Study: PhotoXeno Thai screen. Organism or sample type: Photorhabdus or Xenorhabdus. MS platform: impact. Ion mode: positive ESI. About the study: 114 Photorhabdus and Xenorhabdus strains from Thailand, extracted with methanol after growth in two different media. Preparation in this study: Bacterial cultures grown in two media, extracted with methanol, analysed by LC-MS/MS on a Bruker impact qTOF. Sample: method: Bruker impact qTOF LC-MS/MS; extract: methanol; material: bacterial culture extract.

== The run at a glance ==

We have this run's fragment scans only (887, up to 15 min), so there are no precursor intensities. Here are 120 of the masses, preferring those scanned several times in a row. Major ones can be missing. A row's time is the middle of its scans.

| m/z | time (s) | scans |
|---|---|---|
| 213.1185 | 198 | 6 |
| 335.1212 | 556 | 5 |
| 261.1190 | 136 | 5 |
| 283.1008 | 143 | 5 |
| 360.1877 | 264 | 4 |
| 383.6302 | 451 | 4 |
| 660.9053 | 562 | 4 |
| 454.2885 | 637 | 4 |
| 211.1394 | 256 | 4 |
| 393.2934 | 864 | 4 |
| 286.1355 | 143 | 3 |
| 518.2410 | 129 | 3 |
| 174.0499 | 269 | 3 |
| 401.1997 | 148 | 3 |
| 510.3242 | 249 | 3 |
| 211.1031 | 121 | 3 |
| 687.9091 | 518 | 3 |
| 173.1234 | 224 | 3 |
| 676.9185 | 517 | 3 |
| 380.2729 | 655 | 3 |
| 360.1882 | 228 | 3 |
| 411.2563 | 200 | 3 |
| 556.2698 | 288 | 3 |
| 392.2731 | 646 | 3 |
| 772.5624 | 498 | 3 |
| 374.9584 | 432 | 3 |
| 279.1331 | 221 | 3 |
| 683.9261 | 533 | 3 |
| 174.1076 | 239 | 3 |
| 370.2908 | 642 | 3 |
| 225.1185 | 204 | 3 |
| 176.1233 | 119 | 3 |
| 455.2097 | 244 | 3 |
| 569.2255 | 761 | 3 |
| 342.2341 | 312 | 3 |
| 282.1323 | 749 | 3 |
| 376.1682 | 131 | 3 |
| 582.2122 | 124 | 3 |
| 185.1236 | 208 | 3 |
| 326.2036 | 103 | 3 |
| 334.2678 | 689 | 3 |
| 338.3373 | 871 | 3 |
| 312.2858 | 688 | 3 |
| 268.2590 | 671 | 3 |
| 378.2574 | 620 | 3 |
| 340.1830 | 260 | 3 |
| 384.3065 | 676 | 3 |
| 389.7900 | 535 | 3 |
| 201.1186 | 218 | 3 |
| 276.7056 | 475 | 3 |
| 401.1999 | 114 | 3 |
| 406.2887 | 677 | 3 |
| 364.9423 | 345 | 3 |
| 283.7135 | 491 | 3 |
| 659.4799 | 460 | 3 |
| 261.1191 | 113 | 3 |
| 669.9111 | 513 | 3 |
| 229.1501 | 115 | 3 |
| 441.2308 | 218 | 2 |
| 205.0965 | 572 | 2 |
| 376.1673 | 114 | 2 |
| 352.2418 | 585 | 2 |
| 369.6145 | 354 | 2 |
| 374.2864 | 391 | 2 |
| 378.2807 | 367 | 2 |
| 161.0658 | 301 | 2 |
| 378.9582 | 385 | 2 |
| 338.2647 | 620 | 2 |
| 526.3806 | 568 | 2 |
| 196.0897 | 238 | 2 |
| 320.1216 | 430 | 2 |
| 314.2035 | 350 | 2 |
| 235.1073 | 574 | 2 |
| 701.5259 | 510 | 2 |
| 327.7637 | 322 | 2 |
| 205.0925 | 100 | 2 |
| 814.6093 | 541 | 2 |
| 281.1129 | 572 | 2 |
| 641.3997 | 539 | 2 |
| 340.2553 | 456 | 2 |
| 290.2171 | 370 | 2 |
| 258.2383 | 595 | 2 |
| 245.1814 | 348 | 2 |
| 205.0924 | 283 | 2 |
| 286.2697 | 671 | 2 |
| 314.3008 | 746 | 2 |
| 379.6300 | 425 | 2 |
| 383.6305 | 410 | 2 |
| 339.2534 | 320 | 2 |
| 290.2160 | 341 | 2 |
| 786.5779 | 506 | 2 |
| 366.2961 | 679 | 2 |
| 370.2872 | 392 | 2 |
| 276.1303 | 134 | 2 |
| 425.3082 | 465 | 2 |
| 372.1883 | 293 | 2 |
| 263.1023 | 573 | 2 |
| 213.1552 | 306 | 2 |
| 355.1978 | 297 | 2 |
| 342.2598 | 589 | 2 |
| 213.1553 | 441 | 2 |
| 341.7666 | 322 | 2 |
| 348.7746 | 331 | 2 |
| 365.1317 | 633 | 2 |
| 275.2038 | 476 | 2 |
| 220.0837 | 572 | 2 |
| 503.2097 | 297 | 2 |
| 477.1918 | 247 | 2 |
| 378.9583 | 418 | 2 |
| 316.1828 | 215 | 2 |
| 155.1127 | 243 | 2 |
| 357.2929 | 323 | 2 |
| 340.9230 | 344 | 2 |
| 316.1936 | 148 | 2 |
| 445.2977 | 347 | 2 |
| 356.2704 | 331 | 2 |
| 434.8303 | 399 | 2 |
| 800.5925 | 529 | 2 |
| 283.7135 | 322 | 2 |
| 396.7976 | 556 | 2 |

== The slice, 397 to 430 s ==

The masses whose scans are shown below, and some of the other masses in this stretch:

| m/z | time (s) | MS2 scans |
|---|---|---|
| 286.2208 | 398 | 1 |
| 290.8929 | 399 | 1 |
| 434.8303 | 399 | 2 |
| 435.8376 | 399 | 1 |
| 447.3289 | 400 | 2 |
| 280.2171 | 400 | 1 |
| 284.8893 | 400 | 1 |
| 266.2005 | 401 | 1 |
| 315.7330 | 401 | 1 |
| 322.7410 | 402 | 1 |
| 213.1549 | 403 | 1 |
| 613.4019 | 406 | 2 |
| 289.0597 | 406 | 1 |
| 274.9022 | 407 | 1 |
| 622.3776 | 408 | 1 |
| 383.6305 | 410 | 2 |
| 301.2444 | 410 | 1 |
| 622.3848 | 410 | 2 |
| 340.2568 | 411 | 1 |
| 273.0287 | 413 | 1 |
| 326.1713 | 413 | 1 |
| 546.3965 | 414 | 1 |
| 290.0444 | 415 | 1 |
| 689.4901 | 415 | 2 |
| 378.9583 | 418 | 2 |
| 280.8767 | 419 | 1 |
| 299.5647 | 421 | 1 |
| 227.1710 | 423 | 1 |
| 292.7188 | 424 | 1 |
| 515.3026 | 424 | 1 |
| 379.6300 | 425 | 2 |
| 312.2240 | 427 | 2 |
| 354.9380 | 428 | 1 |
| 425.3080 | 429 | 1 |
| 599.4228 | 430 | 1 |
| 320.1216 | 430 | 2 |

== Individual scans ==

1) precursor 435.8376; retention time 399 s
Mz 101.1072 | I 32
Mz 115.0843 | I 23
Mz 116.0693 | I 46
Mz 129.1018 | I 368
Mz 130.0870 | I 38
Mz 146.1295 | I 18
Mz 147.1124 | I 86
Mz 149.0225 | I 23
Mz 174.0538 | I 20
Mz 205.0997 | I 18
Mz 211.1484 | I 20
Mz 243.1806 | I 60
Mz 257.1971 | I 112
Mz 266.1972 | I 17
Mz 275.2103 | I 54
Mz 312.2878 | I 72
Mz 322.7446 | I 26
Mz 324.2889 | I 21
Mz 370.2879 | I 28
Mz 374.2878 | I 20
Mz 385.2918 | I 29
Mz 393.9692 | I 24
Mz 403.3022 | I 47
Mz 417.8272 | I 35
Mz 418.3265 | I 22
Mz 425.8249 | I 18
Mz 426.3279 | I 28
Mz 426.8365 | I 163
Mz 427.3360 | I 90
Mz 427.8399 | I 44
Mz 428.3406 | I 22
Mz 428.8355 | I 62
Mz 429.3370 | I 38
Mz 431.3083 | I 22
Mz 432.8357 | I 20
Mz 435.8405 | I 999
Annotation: By mass alone: 116.0693 C5H10NO2+, 115.0843 C5H11N2O+, 101.1072 C5H13N2+. No formula scored well. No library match.

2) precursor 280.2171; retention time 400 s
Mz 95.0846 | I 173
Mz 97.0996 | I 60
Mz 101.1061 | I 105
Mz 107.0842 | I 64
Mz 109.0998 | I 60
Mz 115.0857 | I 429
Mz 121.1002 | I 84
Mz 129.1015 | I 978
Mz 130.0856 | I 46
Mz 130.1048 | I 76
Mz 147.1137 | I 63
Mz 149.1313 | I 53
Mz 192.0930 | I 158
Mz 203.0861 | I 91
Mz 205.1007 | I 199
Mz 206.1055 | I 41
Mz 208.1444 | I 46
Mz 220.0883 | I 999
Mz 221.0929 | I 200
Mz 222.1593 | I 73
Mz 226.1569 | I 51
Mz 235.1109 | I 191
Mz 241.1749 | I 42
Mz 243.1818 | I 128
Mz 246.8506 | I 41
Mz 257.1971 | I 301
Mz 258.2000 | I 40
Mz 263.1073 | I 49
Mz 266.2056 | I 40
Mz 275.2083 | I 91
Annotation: By mass alone: 101.1061 C5H13N2+. No formula scored well. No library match.

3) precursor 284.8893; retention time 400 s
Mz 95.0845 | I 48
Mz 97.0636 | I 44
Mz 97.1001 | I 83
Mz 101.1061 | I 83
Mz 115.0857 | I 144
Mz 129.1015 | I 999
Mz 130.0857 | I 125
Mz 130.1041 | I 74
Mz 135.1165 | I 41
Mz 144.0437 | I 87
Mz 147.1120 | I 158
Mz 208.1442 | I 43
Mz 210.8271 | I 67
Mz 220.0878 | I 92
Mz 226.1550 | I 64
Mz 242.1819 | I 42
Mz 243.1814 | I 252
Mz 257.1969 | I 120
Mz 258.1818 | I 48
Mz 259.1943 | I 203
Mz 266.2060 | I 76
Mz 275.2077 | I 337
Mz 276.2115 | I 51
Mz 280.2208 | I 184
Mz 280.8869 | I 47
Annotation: No formula scored well. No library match.

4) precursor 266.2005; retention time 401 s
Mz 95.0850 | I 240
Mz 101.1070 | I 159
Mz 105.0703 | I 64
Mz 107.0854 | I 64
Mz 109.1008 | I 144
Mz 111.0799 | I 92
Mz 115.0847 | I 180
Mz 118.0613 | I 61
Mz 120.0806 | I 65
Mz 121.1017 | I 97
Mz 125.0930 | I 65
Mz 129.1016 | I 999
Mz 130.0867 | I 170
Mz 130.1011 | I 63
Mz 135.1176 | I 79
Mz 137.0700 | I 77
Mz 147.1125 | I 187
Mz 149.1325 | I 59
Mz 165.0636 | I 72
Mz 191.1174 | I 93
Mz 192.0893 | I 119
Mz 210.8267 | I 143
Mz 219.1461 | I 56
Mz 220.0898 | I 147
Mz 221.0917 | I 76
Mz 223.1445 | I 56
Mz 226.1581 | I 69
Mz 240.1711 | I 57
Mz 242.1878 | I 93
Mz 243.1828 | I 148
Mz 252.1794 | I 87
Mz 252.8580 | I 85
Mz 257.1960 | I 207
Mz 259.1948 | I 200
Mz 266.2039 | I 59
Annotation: By mass alone: 101.1070 C5H13N2+. No formula scored well. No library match.

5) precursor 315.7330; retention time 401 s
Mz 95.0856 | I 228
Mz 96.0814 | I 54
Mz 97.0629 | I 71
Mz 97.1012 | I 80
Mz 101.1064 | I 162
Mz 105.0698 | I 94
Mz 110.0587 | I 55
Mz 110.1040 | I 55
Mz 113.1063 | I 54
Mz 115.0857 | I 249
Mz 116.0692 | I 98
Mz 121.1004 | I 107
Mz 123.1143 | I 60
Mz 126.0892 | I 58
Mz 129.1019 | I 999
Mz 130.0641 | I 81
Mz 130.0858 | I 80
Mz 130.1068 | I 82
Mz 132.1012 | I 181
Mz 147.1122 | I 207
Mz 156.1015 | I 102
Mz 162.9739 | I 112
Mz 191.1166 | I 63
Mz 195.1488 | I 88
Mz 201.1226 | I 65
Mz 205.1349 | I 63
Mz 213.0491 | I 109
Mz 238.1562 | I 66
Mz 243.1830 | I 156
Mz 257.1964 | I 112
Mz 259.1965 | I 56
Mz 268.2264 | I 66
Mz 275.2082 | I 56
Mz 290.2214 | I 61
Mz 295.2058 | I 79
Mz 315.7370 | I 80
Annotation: By mass alone: 115.0857 C5H11N2O+, 113.1063 C6H13N2+, 101.1064 C5H13N2+, 97.1012 C7H13+, 96.0814 C6H10N+, 95.0856 C7H11+. No formula scored well. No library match.

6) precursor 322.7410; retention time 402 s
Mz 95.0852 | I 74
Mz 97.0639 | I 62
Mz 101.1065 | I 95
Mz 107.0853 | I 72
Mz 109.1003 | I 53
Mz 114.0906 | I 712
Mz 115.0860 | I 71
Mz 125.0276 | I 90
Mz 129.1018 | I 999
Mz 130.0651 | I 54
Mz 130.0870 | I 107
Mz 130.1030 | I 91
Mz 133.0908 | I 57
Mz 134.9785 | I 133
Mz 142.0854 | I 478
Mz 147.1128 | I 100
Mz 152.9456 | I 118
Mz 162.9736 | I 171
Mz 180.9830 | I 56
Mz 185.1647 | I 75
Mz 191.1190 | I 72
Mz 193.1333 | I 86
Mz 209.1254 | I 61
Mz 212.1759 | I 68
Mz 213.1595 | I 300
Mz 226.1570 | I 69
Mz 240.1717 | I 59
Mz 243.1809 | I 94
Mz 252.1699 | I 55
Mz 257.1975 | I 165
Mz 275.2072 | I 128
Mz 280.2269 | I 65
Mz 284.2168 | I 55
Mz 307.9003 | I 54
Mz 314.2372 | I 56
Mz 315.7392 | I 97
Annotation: By mass alone: 115.0860 C5H11N2O+, 101.1065 C5H13N2+. No formula scored well. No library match.

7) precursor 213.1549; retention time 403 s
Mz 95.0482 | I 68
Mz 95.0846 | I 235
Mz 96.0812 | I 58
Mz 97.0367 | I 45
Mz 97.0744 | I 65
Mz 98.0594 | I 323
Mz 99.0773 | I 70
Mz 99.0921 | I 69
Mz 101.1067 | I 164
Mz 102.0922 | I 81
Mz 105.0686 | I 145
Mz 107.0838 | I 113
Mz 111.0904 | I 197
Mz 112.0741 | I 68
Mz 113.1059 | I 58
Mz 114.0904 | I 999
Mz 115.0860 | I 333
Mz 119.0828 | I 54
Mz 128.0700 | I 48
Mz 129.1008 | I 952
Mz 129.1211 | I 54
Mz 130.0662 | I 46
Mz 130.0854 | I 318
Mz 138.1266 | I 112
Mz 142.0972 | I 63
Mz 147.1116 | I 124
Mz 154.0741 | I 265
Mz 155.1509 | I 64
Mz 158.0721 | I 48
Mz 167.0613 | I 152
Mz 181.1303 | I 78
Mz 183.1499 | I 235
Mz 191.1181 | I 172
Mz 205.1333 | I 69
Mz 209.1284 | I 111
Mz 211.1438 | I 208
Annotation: By mass alone: 101.1067 C5H13N2+. No formula scored well. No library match.

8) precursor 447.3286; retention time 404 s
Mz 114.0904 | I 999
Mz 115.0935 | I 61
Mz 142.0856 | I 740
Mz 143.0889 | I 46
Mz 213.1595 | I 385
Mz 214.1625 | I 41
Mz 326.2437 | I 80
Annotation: C25H43N4O3+; most likely C25H42N4O3 as [M+H]+. No structure assigned. This scan alone may not settle the call.
Ranked candidates for C25H42N4O3 [M+H]+:
  0.36 CNC(C(=O)NC(C(=O)N(C)C(C(=O)NCCc1ccccc1)C(C)C)C(C)C)C(C)C
  0.04 CC(C)C(N)C(=O)N(C)C(C(=O)N(C)C(C(=O)NCCc1ccccc1)C(C)C)C(C)C (in silico)
  0.60 something else
Annotated peaks:
  114.0904 C6H12NO+
  142.0856 C7H12NO2+
  213.1595 C11H21N2O2+

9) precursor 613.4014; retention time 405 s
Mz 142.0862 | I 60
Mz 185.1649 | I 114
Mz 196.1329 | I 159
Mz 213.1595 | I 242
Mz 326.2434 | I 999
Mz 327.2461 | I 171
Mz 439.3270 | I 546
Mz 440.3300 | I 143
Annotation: Best ion formula, uncertain: C33H53N6O5+.
Ranked candidates for C33H52N6O5 [M+H]+:
  0.12 CNC(C(=O)NC(C(=O)N(C)C(C(=O)N(C)C(C(=O)NCC(=O)c1c[nH]c2ccccc12)C(C)C)C(C)C)C(C)C)C(C)C (in silico)
  0.88 something else
Annotated peaks:
  142.0862 C7H12NO2+
  185.1649 C10H21N2O+
  196.1329 C11H18NO2+
  213.1595 C11H21N2O2+

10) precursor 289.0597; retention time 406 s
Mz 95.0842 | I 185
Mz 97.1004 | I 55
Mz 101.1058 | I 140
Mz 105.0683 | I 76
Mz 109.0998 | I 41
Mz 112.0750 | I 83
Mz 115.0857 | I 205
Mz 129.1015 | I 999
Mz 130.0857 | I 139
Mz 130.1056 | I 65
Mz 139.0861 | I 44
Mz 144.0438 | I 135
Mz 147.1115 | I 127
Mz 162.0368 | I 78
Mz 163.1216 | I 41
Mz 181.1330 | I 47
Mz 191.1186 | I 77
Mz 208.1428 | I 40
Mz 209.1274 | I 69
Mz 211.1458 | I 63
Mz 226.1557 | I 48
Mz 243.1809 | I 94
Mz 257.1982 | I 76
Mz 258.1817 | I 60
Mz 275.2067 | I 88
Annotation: By mass alone: 115.0857 C5H11N2O+, 97.1004 C7H13+. No formula scored well. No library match.

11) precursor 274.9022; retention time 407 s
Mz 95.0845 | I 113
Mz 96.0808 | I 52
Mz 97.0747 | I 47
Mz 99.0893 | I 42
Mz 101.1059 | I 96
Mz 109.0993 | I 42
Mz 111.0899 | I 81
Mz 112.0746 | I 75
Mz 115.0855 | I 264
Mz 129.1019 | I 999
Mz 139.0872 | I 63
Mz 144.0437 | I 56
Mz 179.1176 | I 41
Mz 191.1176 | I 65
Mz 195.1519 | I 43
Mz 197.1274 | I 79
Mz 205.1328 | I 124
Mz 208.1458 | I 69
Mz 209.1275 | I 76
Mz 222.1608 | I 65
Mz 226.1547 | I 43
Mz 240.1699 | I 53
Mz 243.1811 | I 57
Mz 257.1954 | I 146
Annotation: No formula scored well. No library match.

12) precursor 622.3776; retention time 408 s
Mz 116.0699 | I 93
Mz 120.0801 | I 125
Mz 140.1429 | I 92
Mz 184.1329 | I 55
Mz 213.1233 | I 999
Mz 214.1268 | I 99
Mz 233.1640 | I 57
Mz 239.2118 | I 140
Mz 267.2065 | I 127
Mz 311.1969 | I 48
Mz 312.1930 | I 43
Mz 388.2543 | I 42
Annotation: Best ion formula, uncertain: C31H52N5O8+.
Annotated peaks:
  116.0699 C5H10NO2+
  120.0801 C8H10N+
  140.1429 C9H18N+
  184.1329 C10H18NO2+
  213.1233 C10H17N2O3+
  233.1640 C14H21N2O+
  239.2118 C14H27N2O+

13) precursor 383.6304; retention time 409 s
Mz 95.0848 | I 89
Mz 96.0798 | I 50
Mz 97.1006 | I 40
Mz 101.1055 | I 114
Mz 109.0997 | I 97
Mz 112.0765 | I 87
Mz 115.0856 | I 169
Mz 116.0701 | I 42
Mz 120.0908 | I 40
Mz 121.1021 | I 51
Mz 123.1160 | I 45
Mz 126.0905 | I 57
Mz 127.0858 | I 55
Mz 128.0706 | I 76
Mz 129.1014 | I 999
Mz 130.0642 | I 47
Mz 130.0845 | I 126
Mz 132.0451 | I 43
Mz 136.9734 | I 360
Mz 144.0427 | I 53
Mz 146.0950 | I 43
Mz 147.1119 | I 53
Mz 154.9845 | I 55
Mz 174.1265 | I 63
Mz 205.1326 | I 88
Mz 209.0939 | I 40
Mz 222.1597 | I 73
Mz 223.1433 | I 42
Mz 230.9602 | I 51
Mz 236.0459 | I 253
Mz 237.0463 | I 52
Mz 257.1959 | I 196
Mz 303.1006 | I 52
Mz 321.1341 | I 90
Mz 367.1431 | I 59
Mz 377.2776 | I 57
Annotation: By mass alone: 121.1021 C9H13+, 115.0856 C5H11N2O+, 101.1055 C5H13N2+. No formula scored well. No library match.

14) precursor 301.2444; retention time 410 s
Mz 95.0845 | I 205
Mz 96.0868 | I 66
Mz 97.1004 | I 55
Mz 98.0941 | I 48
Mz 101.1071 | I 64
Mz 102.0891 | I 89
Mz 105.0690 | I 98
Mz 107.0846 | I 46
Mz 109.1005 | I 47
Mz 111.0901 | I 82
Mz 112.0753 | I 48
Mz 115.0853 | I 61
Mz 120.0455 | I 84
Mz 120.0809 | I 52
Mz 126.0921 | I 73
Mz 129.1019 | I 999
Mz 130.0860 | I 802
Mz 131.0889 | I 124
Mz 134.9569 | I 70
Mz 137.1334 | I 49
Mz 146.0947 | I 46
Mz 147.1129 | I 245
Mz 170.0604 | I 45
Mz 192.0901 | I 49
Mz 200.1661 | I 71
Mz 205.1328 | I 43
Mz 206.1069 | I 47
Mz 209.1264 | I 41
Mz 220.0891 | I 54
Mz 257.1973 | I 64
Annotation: [M+H]+ of C16H32N2O3; best candidate, uncertain: Lys-C10:0, CCCCCCCCCC(=O)NC(CCCCN)C(=O)O. This scan alone may not settle the call.
Ranked candidates for C16H32N2O3 [M+H]+:
  0.54 Lys-C10:0, CCCCCCCCCC(=O)NC(CCCCN)C(=O)O
  0.46 something else
Annotated peaks:
  95.0845 C7H11+
  97.1004 C7H13+
  98.0941 C6H12N+
  101.1071 C5H13N2+
  102.0891 C5H12NO+
  105.0690 C8H9+
  107.0846 C8H11+
  109.1005 C8H13+
  111.0901 C6H11N2+
  112.0753 C6H10NO+
  115.0853 C5H11N2O+
  120.0455 C7H6NO+
  120.0809 C8H10N+
  126.0921 C7H12NO+
  130.0860 C6H12NO2+
  137.1334 C10H17+
  146.0947 C10H12N+
  147.1129 C6H15N2O2+

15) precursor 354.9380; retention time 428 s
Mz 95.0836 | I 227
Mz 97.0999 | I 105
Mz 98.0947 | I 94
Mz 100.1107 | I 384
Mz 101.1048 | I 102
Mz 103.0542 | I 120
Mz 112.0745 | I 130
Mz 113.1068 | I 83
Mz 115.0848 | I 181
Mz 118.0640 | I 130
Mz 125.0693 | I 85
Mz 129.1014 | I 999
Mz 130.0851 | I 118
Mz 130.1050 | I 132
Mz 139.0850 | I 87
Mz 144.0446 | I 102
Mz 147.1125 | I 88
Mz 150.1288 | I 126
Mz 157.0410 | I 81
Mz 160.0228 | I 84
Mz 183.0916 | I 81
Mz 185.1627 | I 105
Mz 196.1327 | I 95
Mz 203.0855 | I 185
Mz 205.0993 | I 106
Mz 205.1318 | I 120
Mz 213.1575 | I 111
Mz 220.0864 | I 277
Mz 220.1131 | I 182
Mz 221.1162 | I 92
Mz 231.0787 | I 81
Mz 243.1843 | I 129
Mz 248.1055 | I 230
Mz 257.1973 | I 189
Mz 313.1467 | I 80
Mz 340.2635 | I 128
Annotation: By mass alone: 115.0848 C5H11N2O+, 113.1068 C6H13N2+, 101.1048 C5H13N2+, 100.1107 C6H14N+, 98.0947 C6H12N+, 97.0999 C7H13+. No formula scored well. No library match.

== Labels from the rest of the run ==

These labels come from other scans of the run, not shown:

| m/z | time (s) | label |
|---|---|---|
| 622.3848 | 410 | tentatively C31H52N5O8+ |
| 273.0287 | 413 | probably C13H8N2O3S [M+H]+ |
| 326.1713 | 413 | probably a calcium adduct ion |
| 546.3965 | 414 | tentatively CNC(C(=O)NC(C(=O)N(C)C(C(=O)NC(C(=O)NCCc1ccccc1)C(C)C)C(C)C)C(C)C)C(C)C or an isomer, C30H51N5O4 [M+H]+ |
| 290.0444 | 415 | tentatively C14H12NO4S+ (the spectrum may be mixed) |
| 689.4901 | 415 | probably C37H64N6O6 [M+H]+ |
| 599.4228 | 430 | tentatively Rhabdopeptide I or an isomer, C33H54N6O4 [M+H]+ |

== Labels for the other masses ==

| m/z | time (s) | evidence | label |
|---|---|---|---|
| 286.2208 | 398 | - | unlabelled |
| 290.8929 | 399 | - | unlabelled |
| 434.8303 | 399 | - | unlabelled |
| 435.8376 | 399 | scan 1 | unlabelled |
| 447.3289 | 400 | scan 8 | probably C25H42N4O3 [M+H]+ |
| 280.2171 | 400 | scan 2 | unlabelled |
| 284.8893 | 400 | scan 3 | unlabelled |
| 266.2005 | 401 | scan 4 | unlabelled |
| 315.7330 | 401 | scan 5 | unlabelled |
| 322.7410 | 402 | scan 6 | unlabelled |
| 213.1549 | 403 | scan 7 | unlabelled |
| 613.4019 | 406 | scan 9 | tentatively C33H53N6O5+ |
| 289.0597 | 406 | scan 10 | unlabelled |
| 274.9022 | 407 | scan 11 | unlabelled |
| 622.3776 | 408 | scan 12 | tentatively C31H52N5O8+ |
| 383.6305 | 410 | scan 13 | unlabelled |
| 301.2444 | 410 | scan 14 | tentatively Lys-C10:0, C16H32N2O3 [M+H]+ |
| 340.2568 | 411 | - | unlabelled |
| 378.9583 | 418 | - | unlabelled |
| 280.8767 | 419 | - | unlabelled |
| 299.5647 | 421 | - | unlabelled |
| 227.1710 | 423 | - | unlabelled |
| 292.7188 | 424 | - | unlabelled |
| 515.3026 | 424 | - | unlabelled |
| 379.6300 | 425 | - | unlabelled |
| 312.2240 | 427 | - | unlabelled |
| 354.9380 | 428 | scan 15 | unlabelled |
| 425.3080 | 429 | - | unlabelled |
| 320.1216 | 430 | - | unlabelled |